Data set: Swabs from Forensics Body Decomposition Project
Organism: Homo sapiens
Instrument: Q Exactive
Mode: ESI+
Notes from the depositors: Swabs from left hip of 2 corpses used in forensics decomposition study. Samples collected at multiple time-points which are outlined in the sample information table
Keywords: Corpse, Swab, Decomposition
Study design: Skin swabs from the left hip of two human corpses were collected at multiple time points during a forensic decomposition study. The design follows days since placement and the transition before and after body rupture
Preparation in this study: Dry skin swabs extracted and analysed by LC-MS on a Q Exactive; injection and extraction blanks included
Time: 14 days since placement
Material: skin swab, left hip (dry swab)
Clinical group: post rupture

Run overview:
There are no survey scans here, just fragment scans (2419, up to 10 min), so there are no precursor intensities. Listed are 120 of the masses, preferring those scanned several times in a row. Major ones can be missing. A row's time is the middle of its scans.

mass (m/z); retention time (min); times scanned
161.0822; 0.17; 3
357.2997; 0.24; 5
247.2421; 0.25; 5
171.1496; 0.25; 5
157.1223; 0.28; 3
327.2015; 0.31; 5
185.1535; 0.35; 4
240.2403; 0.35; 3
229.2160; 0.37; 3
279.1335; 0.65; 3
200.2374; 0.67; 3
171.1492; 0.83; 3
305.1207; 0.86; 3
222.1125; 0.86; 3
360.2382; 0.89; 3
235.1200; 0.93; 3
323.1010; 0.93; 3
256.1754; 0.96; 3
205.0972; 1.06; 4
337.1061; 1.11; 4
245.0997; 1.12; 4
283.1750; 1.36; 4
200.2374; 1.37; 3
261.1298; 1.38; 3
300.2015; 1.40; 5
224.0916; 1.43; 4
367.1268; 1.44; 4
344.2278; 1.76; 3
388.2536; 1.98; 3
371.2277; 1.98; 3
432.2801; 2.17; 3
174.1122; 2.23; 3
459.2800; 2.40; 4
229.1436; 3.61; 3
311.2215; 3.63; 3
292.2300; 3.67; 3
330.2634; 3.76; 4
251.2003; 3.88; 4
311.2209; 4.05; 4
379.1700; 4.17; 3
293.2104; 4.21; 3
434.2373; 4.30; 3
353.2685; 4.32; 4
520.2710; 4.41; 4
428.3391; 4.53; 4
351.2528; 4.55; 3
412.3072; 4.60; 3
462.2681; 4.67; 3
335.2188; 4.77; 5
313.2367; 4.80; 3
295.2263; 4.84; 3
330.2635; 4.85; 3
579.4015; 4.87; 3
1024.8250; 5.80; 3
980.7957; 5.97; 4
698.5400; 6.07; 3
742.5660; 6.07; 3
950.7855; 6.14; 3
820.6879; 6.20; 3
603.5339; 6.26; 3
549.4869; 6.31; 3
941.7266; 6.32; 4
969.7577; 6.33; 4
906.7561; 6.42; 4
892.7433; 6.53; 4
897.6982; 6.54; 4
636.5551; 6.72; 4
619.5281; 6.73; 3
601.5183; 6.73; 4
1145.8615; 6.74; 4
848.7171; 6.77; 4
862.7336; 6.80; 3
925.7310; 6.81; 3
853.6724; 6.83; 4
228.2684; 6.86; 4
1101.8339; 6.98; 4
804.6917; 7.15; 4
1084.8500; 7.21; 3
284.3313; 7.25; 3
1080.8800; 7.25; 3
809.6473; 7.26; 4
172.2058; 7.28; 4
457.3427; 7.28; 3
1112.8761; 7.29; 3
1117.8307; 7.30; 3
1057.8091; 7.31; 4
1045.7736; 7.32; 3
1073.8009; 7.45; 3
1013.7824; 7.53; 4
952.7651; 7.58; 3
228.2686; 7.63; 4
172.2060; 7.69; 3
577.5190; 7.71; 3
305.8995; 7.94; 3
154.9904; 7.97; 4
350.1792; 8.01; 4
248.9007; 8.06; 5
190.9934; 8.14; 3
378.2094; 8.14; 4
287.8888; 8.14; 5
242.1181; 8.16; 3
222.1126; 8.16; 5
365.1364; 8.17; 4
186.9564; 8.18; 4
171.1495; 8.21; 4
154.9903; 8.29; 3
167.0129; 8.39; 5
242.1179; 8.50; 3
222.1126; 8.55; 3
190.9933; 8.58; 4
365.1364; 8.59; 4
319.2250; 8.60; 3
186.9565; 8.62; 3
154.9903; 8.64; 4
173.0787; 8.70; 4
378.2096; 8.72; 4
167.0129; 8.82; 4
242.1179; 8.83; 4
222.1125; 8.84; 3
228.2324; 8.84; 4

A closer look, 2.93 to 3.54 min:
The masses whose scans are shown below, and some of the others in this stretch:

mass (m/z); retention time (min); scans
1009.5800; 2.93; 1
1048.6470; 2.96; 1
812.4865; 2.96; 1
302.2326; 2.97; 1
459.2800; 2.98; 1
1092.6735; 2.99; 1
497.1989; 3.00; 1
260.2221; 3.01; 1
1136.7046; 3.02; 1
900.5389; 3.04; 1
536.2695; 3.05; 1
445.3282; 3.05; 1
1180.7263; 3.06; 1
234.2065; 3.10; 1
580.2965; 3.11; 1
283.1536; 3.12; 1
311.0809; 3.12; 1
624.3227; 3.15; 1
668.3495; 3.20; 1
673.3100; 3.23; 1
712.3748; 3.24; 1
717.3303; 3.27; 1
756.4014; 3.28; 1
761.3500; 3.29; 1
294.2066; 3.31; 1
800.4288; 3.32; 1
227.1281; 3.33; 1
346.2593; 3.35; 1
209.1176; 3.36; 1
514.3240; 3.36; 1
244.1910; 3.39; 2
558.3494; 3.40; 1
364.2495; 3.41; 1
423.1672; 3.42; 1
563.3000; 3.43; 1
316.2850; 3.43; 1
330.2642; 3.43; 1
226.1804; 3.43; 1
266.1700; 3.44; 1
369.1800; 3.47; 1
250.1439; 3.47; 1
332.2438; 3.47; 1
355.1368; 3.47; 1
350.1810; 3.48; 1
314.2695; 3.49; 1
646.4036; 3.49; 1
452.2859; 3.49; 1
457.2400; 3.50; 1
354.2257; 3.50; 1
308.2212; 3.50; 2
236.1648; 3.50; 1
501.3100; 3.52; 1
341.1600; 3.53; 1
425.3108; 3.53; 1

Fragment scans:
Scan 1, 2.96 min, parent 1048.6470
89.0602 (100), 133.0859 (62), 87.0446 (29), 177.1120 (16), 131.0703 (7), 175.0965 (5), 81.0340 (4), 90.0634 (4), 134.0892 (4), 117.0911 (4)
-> [M+NH4]+ of C46H94O24; best candidate, uncertain: OCCOCCOCCOCCOCCOCCOCCOCCOCCOCCOCCOCCOCCOCCOCCOCCOCCOCCOCCOCCOCCOCCOCCO. A better scan would help confirm this. Confidence 0.61.
Structure candidates for C46H94O24 [M+NH4]+, most likely first:
  OCCOCCOCCOCCOCCOCCOCCOCCOCCOCCOCCOCCOCCOCCOCCOCCOCCOCCOCCOCCOCCOCCOCCO: 61%
  none of these: 39%
Peaks:
  81.0340 C5H5O+
  87.0446 C4H7O2+
  89.0602 C4H9O2+
  131.0703 C6H11O3+
  175.0965 C8H15O4+
  177.1120 C8H17O4+

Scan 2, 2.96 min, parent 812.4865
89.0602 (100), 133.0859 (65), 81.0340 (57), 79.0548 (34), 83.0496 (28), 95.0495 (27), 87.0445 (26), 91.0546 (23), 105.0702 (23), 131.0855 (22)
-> Small ions: 131.0855 C10H11+, 105.0702 C8H9+, 95.0495 C6H7O+, 91.0546 C7H7+, 89.0602 C4H9O2+, 87.0445 C4H7O2+, 83.0496 C5H7O+, 81.0340 C5H5O+, 79.0548 C6H7+. Often a marker: 91.0546 (benzyl or tropylium), 89.0602 (polyethylene glycol unit); isomers are possible. Formula: undetermined. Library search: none.

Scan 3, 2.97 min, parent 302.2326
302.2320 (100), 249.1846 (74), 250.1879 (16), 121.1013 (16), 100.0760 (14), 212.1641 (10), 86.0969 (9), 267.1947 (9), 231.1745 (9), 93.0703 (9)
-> Ion C16H32NO4+, likely [M+NH4]+ of C16H28O4; structure open. Confidence 0.94.
Peaks:
  93.0703 C7H9+
  212.1641 C12H22NO2+ (C4H10O2 lost)
  231.1745 C16H23O+
  249.1846 C16H25O2+ (2 H2O + NH3 lost)
  267.1947 C16H27O3+ (H2O + NH3 lost)
  302.2320 C16H32NO4+ precursor

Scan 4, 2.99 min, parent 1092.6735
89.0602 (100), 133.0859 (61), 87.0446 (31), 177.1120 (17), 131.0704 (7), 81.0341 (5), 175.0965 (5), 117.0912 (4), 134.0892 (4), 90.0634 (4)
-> [M+NH4]+ of C48H98O25, probably OCCOCCOCCOCCOCCOCCOCCOCCOCCOCCOCCOCCOCCOCCOCCOCCOCCOCCOCCOCCOCCOCCOCCOCCO. Confidence 0.70.
Structure candidates for C48H98O25 [M+NH4]+, most likely first:
  OCCOCCOCCOCCOCCOCCOCCOCCOCCOCCOCCOCCOCCOCCOCCOCCOCCOCCOCCOCCOCCOCCOCCOCCO: 70%
  none of these: 30%
Peaks:
  81.0341 C5H5O+
  87.0446 C4H7O2+
  89.0602 C4H9O2+ from *CCOCCO
  117.0912 C6H13O2+
  131.0704 C6H11O3+
  175.0965 C8H15O4+
  177.1120 C8H17O4+ from *CCOCCOCCOCCO

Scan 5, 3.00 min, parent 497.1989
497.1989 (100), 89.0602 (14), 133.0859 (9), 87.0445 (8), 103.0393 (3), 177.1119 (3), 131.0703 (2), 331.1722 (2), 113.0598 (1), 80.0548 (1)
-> Ion C22H34NaO11+, likely [M+Na]+ of C22H34O11; structure open. Confidence 0.88. Class: Benzene and substituted derivatives. This ion alone may not settle the call.
Peaks:
  87.0445 C4H7O2+
  89.0602 C4H9O2+
  103.0393 C4H7O3+
  113.0598 C6H9O2+
  131.0703 C6H11O3+
  177.1119 C8H17O4+
  331.1722 C14H28NaO7+ (C8H6O4 lost)
  497.1989 C22H34NaO11+ precursor

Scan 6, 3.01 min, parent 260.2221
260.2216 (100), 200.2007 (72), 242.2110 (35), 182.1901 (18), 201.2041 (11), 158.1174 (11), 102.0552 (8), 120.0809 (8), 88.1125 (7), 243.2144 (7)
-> Ion C14H30NO3+, likely [M+H]+ of C14H29NO3; structure open. Confidence 0.99.
Peaks:
  88.1125 C5H14N+ (C9H16O3 lost)
  102.0552 C4H8NO2+ (C10H22O lost)
  120.0809 C8H10N+
  158.1174 C8H16NO2+ (C6H14O lost)
  182.1901 C12H24N+ (C2H6O3 lost)
  200.2007 C12H26NO+ (C2H4O2 lost)
  242.2110 C14H28NO2+ (H2O lost)
  260.2216 C14H30NO3+ precursor

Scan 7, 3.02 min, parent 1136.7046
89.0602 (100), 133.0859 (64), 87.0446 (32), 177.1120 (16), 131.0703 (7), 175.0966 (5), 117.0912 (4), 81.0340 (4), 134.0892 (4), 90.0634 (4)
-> [M+NH4]+ of C50H102O26; best candidate, uncertain: OCCOCCOCCOCCOCCOCCOCCOCCOCCOCCOCCOCCOCCOCCOCCOCCOCCOCCOCCOCCOCCOCCOCCOCCOCCO. Confidence 0.66.
Structure candidates for C50H102O26 [M+NH4]+, most likely first:
  OCCOCCOCCOCCOCCOCCOCCOCCOCCOCCOCCOCCOCCOCCOCCOCCOCCOCCOCCOCCOCCOCCOCCOCCOCCO: 66%
  none of these: 34%
Peaks:
  81.0340 C5H5O+
  87.0446 C4H7O2+
  89.0602 C4H9O2+
  117.0912 C6H13O2+
  131.0703 C6H11O3+
  175.0966 C8H15O4+
  177.1120 C8H17O4+

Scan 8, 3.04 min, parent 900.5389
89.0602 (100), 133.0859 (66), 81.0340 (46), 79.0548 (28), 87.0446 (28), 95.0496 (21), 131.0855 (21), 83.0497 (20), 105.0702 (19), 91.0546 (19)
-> Small ions: 131.0855 C10H11+, 105.0702 C8H9+, 95.0496 C6H7O+, 91.0546 C7H7+, 89.0602 C4H9O2+, 87.0446 C4H7O2+, 83.0497 C5H7O+, 81.0340 C5H5O+, 79.0548 C6H7+. Often a marker: 91.0546 (benzyl or tropylium), 89.0602 (polyethylene glycol unit); isomers are possible. Formula: undetermined. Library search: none.

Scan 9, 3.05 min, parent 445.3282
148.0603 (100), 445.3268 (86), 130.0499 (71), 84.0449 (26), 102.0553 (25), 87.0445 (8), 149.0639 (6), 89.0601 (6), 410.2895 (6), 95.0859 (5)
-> Small ions: 130.0499 C5H8NO3+, 102.0553 C4H8NO2+, 95.0859 C7H11+, 89.0601 C4H9O2+, 87.0445 C4H7O2+, 84.0449 C4H6NO+. Often a marker: 84.0449 (glutamate or glutamine fragment); isomers are possible. Formula: undetermined. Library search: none.

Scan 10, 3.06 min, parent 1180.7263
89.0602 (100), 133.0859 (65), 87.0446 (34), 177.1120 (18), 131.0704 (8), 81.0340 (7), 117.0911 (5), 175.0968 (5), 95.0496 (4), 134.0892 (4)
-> [M+NH4]+ of C52H106O27; best candidate, uncertain: OCCOCCOCCOCCOCCOCCOCCOCCOCCOCCOCCOCCOCCOCCOCCOCCOCCOCCOCCOCCOCCOCCOCCOCCOCCOCCO. Confidence 0.54.
Structure candidates for C52H106O27 [M+NH4]+, most likely first:
  OCCOCCOCCOCCOCCOCCOCCOCCOCCOCCOCCOCCOCCOCCOCCOCCOCCOCCOCCOCCOCCOCCOCCOCCOCCOCCO: 54%
  none of these: 46%
Peaks:
  81.0340 C5H5O+
  87.0446 C4H7O2+
  89.0602 C4H9O2+
  95.0496 C6H7O+
  117.0911 C6H13O2+
  131.0704 C6H11O3+
  175.0968 C8H15O4+
  177.1120 C8H17O4+

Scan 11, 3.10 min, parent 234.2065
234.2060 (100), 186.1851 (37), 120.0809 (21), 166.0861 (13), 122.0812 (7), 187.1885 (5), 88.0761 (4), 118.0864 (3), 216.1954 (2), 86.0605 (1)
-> Ion C12H28NO3+, likely [M+H]+ of C12H27NO3; structure open. A better scan would help confirm this. Confidence 0.73.
Structure candidates for C12H27NO3 [M+H]+, most likely first:
  N,N-bis(2-hydroxyethyl)octan-1-amine oxide, CCCCCCCC[N+]([O-])(CCO)CCO: 43%
  CCCCC(CC)C[N+]([O-])(CCO)CCO (in silico): 3%
  none of these: 54%
Peaks:
  88.0761 C4H10NO+ (C8H18O2 lost)
  118.0864 C5H12NO2+ (C7H16O lost)
  122.0812 C4H12NO3+ (C8H16 lost)
  186.1851 C11H24NO+ (CH4O2 lost)
  216.1954 C12H26NO2+ (H2O lost)
  234.2060 C12H28NO3+ precursor

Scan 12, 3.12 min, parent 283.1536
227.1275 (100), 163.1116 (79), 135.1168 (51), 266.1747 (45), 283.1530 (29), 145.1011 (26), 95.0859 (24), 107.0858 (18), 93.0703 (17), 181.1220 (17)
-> Ion C15H23O5+, likely [M+H]+ of C15H22O5; structure open. Confidence 0.77.
Peaks:
  93.0703 C7H9+ (C8H14O5 lost)
  95.0859 C7H11+ (C8H12O5 lost)
  107.0858 C8H11+ (C7H12O5 lost)
  135.1168 C10H15+ (C5H8O5 lost)
  145.1011 C11H13+ (C4H10O5 lost)
  163.1116 C11H15O+ (C4H8O4 lost)
  181.1220 C11H17O2+ (C4H6O3 lost)
  227.1275 C12H19O4+ (C3H4O lost)
  283.1530 C15H23O5+ precursor

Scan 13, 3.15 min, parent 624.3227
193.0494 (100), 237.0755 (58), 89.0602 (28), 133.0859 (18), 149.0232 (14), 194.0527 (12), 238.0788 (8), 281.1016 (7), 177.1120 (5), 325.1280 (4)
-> [M+NH4]+ of C28H46O14; a weak lead is O=C(OCCOCCOCCOCCOCCO)c1ccc(C(=O)OCCOCCOCCOCCOCCO)cc1 or something close to it. Confidence 0.51. Class: Benzene and substituted derivatives.
Structure candidates for C28H46O14 [M+NH4]+, most likely first:
  O=C(OCCOCCOCCOCCOCCO)c1ccc(C(=O)OCCOCCOCCOCCOCCO)cc1: 33%
  O=C(OCCOCCOCCOCCOCCO)c1ccccc1C(=O)OCCOCCOCCOCCOCCO (in silico): 4%
  none of these: 63%
Peaks:
  89.0602 C4H9O2+
  149.0232 C8H5O3+
  177.1120 C8H17O4+
  193.0494 C10H9O4+
  237.0755 C12H13O5+
  281.1016 C14H17O6+
  325.1280 C16H21O7+

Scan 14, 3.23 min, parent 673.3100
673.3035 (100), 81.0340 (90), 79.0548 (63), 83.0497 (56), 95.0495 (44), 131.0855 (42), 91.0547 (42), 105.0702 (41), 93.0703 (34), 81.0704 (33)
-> Small ions: 131.0855 C10H11+, 105.0702 C8H9+, 95.0495 C6H7O+, 93.0703 C7H9+, 91.0547 C7H7+, 83.0497 C5H7O+, 81.0704 C6H9+, 81.0340 C5H5O+, 79.0548 C6H7+. Often a marker: 91.0547 (benzyl or tropylium); isomers are possible. Formula candidates: C25H53O20+, score 0.13. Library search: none.

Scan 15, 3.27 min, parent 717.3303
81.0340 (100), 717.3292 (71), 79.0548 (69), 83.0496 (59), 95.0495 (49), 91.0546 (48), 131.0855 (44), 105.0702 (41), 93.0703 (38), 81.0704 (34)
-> Ion C32H54NaO16+, likely [M+Na]+ of C32H54O16; structure open. Confidence 0.87. Class: Benzene and substituted derivatives. This ion alone may not settle the call.
Peaks:
  79.0548 C6H7+
  81.0340 C5H5O+
  81.0704 C6H9+
  83.0496 C5H7O+
  91.0546 C7H7+
  93.0703 C7H9+
  95.0495 C6H7O+
  105.0702 C8H9+
  131.0855 C10H11+
  717.3292 C32H54NaO16+ precursor

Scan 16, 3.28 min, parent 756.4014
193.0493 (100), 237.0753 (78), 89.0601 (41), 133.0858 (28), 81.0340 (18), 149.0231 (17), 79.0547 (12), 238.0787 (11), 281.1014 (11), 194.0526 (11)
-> Ion C34H62NO17+, likely [M+NH4]+ of C34H58O17; structure open. Confidence 0.88.
Peaks:
  79.0547 C6H7+
  81.0340 C5H5O+
  89.0601 C4H9O2+
  149.0231 C8H5O3+
  193.0493 C10H9O4+
  237.0753 C12H13O5+
  281.1014 C14H17O6+

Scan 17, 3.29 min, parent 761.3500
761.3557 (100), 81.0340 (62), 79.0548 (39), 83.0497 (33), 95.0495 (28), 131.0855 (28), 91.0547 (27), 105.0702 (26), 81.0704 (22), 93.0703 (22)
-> Small ions: 131.0855 C10H11+, 105.0702 C8H9+, 95.0495 C6H7O+, 93.0703 C7H9+, 91.0547 C7H7+, 83.0497 C5H7O+, 81.0704 C6H9+, 81.0340 C5H5O+, 79.0548 C6H7+. Often a marker: 91.0547 (benzyl or tropylium); isomers are possible. Formula: undetermined. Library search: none.

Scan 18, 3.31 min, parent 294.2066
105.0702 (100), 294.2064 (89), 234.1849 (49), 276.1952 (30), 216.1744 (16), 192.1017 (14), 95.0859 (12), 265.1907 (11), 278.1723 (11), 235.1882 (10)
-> The ion is C17H28NO3+. Confidence 1.00.
Peaks:
  95.0859 C7H11+ (C10H17NO3 lost)
  105.0702 C8H9+ (C9H19NO3 lost)
  192.1017 C11H14NO2+ (C6H14O lost)
  216.1744 C15H22N+ (C2H6O3 lost)
  234.1849 C15H24NO+ (C2H4O2 lost)
  276.1952 C17H26NO2+ (H2O lost)
  294.2064 C17H28NO3+ precursor

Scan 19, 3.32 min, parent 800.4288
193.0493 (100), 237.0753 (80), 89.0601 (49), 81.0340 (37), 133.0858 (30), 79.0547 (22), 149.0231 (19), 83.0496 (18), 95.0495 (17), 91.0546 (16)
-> Small ions: 95.0495 C6H7O+, 91.0546 C7H7+, 89.0601 C4H9O2+, 83.0496 C5H7O+, 81.0340 C5H5O+, 79.0547 C6H7+. Often a marker: 91.0546 (benzyl or tropylium), 89.0601 (polyethylene glycol unit); isomers are possible. Formula: undetermined. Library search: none.

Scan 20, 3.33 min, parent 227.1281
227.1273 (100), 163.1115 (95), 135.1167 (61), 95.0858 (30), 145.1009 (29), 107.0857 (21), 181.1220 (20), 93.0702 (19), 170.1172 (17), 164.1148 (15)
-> Ion C12H19O4+, likely [M+H]+ of C12H18O4; structure open. Confidence 0.91.
Peaks:
  93.0702 C7H9+ (C5H10O4 lost)
  95.0858 C7H11+ (C5H8O4 lost)
  107.0857 C8H11+ (C4H8O4 lost)
  135.1167 C10H15+ (C2H4O4 lost)
  145.1009 C11H13+
  163.1115 C11H15O+ (CH2O2 + H2O lost)
  181.1220 C11H17O2+ (CH2O2 lost)
  227.1273 C12H19O4+ precursor

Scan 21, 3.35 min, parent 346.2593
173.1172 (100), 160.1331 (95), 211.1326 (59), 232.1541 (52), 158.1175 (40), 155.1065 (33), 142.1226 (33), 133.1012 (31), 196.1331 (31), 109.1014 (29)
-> Formula candidates: C18H36NO5+, score 0.50. Under C18H36NO5+: peaks explained: 232.1541 C11H22NO4+, 173.1172 C9H17O3+, 160.1331 C8H18NO2+, 158.1175 C8H16NO2+, 155.1065 C9H15O2+, 142.1226 C8H16NO+, 109.1014 C8H13+. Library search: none.

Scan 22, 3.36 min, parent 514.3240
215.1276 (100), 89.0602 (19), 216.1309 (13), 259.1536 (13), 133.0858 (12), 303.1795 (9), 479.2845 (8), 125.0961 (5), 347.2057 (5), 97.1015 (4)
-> Ion C23H48NO11+, likely [M+NH4]+ of C23H44O11; structure open. Confidence 0.80.
Peaks:
  89.0602 C4H9O2+
  97.1015 C7H13+
  125.0961 C8H13O+
  215.1276 C11H19O4+
  259.1536 C13H23O5+
  479.2845 C23H43O10+ (H2O + NH3 lost)

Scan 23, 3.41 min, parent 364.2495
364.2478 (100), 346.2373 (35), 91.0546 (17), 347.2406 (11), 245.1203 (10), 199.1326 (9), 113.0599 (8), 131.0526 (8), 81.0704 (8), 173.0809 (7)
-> Small ions: 113.0599 C6H9O2+, 91.0546 C7H7+, 81.0704 C6H9+. Often a marker: 91.0546 (benzyl or tropylium); isomers are possible. Formula: undetermined. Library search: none.

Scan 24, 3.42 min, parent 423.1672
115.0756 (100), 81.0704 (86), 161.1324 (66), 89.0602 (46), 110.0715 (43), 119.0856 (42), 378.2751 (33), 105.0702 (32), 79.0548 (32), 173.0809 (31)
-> Small ions: 161.1324 C12H17+, 119.0856 C9H11+, 115.0756 C6H11O2+, 110.0715 C5H8N3+, 105.0702 C8H9+, 89.0602 C4H9O2+, 81.0704 C6H9+, 79.0548 C6H7+. Often a marker: 110.0715 (histidine immonium), 89.0602 (polyethylene glycol unit); isomers are possible. Formula: undetermined. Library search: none.

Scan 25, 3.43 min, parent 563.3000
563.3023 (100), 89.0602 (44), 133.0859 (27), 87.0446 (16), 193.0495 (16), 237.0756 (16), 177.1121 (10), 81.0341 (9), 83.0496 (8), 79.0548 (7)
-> Ion C25H48NaO12+, likely [M+Na]+ of C25H48O12; structure open. This ion alone may not settle the call. Confidence 0.85.
Peaks:
  79.0548 C6H7+
  81.0341 C5H5O+
  83.0496 C5H7O+
  87.0446 C4H7O2+
  89.0602 C4H9O2+
  177.1121 C8H17O4+
  193.0495 C10H9O4+
  237.0756 C12H13O5+
  563.3023 C25H48NaO12+ precursor

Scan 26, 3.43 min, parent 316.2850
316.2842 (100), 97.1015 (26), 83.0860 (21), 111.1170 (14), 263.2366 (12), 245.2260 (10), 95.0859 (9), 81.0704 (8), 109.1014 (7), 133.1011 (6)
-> The ion is C18H38NO3+. Confidence 1.00.
Structure candidates for C18H34O3 [M+NH4]+, most likely first:
  FA 18:1+1O, CCCCCCCCC1OC1CCCCCCCC(=O)O: 49%
  none of these: 51%
Peaks:
  81.0704 C6H9+
  83.0860 C6H11+
  95.0859 C7H11+
  97.1015 C7H13+
  109.1014 C8H13+
  111.1170 C8H15+
  245.2260 C18H29+
  263.2366 C18H31O+ (2 H2O + NH3 lost)
  316.2842 C18H38NO3+ precursor

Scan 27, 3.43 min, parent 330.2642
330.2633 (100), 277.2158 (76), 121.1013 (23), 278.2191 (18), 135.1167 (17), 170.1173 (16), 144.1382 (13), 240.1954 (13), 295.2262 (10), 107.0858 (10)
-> Ion formula probably C18H36NO4+. Confidence 0.67.
Peaks:
  107.0858 C8H11+
  135.1167 C10H15+
  144.1382 C8H18NO+ (C10H18O3 lost)
  170.1173 C9H16NO2+ (C9H20O2 lost)
  240.1954 C14H26NO2+ (C4H10O2 lost)
  277.2158 C18H29O2+ (2 H2O + NH3 lost)
  295.2262 C18H31O3+ (H2O + NH3 lost)
  330.2633 C18H36NO4+ precursor

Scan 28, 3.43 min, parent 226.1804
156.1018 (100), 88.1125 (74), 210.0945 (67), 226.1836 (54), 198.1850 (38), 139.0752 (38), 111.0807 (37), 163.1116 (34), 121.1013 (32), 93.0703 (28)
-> Small ions: 111.0807 C7H11O+, 93.0703 C7H9+, 88.1125 C5H14N+. Formula: undetermined. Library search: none.

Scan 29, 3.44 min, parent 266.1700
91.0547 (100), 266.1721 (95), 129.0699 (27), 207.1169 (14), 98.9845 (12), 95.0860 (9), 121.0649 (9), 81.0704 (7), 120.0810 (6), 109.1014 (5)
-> Small ions: 120.0810 C8H10N+, 109.1014 C8H13+, 95.0860 C7H11+, 91.0547 C7H7+, 81.0704 C6H9+. Often a marker: 91.0547 (benzyl or tropylium); isomers are possible. Formula candidates: C10H24N3O5+, score 0.13. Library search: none.

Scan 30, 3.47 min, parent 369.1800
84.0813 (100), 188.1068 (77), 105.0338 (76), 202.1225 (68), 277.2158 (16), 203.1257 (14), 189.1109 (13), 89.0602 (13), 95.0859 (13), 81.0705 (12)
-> Ion C21H25N2O4+, likely [M+H]+ of C21H24N2O4; structure open. Confidence 0.96.
Structure candidates for C21H24N2O4 [M+H]+, most likely first:
  O=C(Cc1ccccc1)NCCCCC(NC(=O)c1ccccc1)C(=O)O (in silico): 13%
  phenacyl 2-amino-6-benzamidohexanoate, NC(CCCCNC(=O)c1ccccc1)C(=O)OCC(=O)c1ccccc1: 6%
  none of these: 81%
Peaks:
  81.0705 C6H9+
  84.0813 C5H10N+
  95.0859 C7H11+
  105.0338 C7H5O+
  188.1068 C12H14NO+ (C9H11NO3 lost)
  202.1225 C13H16NO+ (C8H9NO3 lost)

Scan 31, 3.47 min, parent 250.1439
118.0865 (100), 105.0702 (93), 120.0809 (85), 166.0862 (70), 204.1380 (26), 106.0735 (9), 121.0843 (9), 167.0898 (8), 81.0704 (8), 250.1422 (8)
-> The ion is C14H20NO3+. Confidence 1.00. Class: Carboxylic acids and derivatives.
Peaks:
  81.0704 C6H9+ (C8H11NO3 lost)
  105.0702 C8H9+ (C6H11NO3 lost)
  118.0865 C5H12NO2+ (C9H8O lost)
  120.0809 C8H10N+ (C6H10O3 lost)
  166.0862 C9H12NO2+ (C5H8O lost)
  204.1380 C13H18NO+ (CH2O2 lost)
  250.1422 C14H20NO3+ precursor

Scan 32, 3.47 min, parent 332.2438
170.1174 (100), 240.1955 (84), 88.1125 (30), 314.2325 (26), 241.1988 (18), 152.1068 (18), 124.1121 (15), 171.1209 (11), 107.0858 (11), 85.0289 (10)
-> Formula candidates: C17H34NO5+, score 0.78. If right, neutral C17H33NO5, [M+H]+. Under C17H34NO5+: assigned product ions: 314.2325 C17H32NO4+, 240.1955 C14H26NO2+, 170.1174 C9H16NO2+, 152.1068 C9H14NO+, 124.1121 C8H14N+, 107.0858 C8H11+, 88.1125 C5H14N+, 85.0289 C4H5O2+. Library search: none.

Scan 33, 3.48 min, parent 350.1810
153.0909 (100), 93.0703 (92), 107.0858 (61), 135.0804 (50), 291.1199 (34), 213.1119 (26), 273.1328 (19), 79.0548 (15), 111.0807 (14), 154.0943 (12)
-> Ion C15H28NO8+, likely [M+NH4]+ of C15H24O8; structure open. Confidence 0.99.
Peaks:
  79.0548 C6H7+
  93.0703 C7H9+
  107.0858 C8H11+
  111.0807 C7H11O+
  135.0804 C9H11O+
  153.0909 C9H13O2+ (C6H15NO6 lost)
  213.1119 C11H17O4+ (C4H11NO4 lost)
  273.1328 C13H21O6+ (C2H7NO2 lost)

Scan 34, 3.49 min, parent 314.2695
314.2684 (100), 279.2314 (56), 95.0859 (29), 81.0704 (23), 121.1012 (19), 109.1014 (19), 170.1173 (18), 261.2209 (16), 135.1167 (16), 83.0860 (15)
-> The ion is C18H36NO3+. Confidence 1.00.
Peaks:
  81.0704 C6H9+
  83.0860 C6H11+
  95.0859 C7H11+
  109.1014 C8H13+
  135.1167 C10H15+
  170.1173 C9H16NO2+ (C9H20O lost)
  261.2209 C18H29O+ (2 H2O + NH3 lost)
  279.2314 C18H31O2+ (H2O + NH3 lost)
  314.2684 C18H36NO3+ precursor

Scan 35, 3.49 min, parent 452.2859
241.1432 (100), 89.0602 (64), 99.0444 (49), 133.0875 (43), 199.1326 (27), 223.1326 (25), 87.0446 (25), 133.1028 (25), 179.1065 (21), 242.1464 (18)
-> Small ions: 99.0444 C5H7O2+, 89.0602 C4H9O2+, 87.0446 C4H7O2+. Often a marker: 89.0602 (polyethylene glycol unit); isomers are possible. Formula: undetermined. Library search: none.

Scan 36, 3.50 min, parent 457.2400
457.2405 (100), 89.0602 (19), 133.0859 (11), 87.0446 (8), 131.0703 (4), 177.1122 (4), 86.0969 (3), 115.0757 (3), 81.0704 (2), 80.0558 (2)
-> Small ions: 115.0757 C6H11O2+, 89.0602 C4H9O2+, 87.0446 C4H7O2+, 86.0969 C5H12N+, 81.0704 C6H9+. Often a marker: 89.0602 (polyethylene glycol unit), 86.0969 (leucine or isoleucine immonium); isomers are possible. Formula: undetermined. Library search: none.

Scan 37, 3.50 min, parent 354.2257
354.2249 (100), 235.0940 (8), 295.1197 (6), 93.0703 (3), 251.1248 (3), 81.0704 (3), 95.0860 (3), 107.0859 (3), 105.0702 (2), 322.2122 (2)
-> Small ions: 107.0859 C8H11+, 105.0702 C8H9+, 95.0860 C7H11+, 93.0703 C7H9+, 81.0704 C6H9+. Formula: undetermined. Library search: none.

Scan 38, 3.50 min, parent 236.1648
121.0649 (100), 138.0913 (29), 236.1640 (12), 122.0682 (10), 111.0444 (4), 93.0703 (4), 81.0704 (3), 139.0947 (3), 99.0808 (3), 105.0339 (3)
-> Ion C14H22NO2+, likely [M+H]+ of C14H21NO2; structure open. Confidence 0.97. Class: Phenols.
Peaks:
  111.0444 C6H7O2+ (C8H15N lost)
  121.0649 C8H9O+ (C6H13NO lost)
  138.0913 C8H12NO+ (C6H10O lost)
  236.1640 C14H22NO2+ precursor

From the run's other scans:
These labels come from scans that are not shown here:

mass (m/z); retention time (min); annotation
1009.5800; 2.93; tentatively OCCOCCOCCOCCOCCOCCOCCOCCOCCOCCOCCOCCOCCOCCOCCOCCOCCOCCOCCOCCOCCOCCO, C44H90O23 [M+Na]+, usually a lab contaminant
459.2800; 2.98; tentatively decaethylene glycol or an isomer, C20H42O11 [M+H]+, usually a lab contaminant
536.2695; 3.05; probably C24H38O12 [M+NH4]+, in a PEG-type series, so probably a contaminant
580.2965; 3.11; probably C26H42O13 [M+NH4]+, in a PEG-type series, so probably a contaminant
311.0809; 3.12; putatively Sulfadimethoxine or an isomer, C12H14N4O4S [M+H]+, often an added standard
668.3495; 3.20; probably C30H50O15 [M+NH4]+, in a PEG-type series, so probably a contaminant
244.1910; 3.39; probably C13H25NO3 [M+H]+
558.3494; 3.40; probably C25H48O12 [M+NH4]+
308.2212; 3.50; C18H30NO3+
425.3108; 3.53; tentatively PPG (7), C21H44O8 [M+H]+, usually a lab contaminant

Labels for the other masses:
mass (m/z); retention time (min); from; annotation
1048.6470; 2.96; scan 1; tentatively OCCOCCOCCOCCOCCOCCOCCOCCOCCOCCOCCOCCOCCOCCOCCOCCOCCOCCOCCOCCOCCOCCOCCO, C46H94O24 [M+NH4]+, usually a lab contaminant
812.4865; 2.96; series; likely a PEG-type polymer or detergent, one of a series 44.026 Da apart in neutral mass
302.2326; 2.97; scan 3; probably C16H28O4 [M+NH4]+
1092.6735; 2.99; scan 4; likely OCCOCCOCCOCCOCCOCCOCCOCCOCCOCCOCCOCCOCCOCCOCCOCCOCCOCCOCCOCCOCCOCCOCCOCCO, C48H98O25 [M+NH4]+, usually a lab contaminant
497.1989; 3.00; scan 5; probably C22H34O11 [M+Na]+
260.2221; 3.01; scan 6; probably C14H29NO3 [M+H]+
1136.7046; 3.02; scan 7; tentatively OCCOCCOCCOCCOCCOCCOCCOCCOCCOCCOCCOCCOCCOCCOCCOCCOCCOCCOCCOCCOCCOCCOCCOCCOCCO, C50H102O26 [M+NH4]+, usually a lab contaminant
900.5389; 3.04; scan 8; unassigned
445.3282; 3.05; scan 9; unassigned
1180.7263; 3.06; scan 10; tentatively OCCOCCOCCOCCOCCOCCOCCOCCOCCOCCOCCOCCOCCOCCOCCOCCOCCOCCOCCOCCOCCOCCOCCOCCOCCOCCO, C52H106O27 [M+NH4]+, usually a lab contaminant
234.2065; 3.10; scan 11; probably C12H27NO3 [M+H]+
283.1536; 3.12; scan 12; probably C15H22O5 [M+H]+
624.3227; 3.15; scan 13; tentatively O=C(OCCOCCOCCOCCOCCO)c1ccc(C(=O)OCCOCCOCCOCCOCCO)cc1 or an isomer, C28H46O14 [M+NH4]+, usually a lab contaminant
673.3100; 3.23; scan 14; unassigned
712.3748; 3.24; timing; probably [M+NH4]+ of the molecule that gives 717.3303 (C32H54O16)
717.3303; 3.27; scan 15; probably C32H54O16 [M+Na]+
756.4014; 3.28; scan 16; probably C34H58O17 [M+NH4]+, in a PEG-type series, so probably a contaminant
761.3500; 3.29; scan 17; unassigned
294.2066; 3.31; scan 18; C17H28NO3+
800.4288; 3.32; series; likely a PEG-type polymer or detergent, one of a series 44.026 Da apart in neutral mass
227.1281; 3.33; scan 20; probably C12H18O4 [M+H]+
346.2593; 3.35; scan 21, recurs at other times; unassigned (perhaps background, or a peak's tail)
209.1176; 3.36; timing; probably [M+H-H2O]+ of the molecule that gives 227.1281 (C12H18O4)
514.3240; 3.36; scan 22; probably C23H44O11 [M+NH4]+
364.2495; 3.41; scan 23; unassigned
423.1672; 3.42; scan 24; unassigned
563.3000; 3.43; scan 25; probably C25H48O12 [M+Na]+
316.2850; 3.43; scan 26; C18H38NO3+
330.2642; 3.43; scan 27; tentatively C18H36NO4+
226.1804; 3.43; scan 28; unassigned
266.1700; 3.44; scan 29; unassigned
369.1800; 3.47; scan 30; probably C21H24N2O4 [M+H]+
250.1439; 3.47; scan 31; C14H20NO3+
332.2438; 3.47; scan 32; unassigned
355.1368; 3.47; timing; probably [M+Na]+ of the molecule that gives 350.1810 (C15H24O8)
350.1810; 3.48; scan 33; probably C15H24O8 [M+NH4]+
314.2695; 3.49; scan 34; C18H36NO3+
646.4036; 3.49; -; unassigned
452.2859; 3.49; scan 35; unassigned
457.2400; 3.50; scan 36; unassigned
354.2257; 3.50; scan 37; unassigned
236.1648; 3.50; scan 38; probably C14H21NO2 [M+H]+
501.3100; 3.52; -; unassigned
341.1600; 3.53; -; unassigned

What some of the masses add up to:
- At 3.27 min, 2 masses probably come from one molecule, C32H54O16: 717.3303 [M+Na]+ and 712.3748 [M+NH4]+.
- At 3.33 min, 2 masses probably come from one molecule, C12H18O4: 227.1281 [M+H]+ and 209.1176 [M+H-H2O]+.
- At 3.48 min, 2 masses probably come from one molecule, C15H24O8: 350.1810 [M+NH4]+ and 355.1368 [M+Na]+.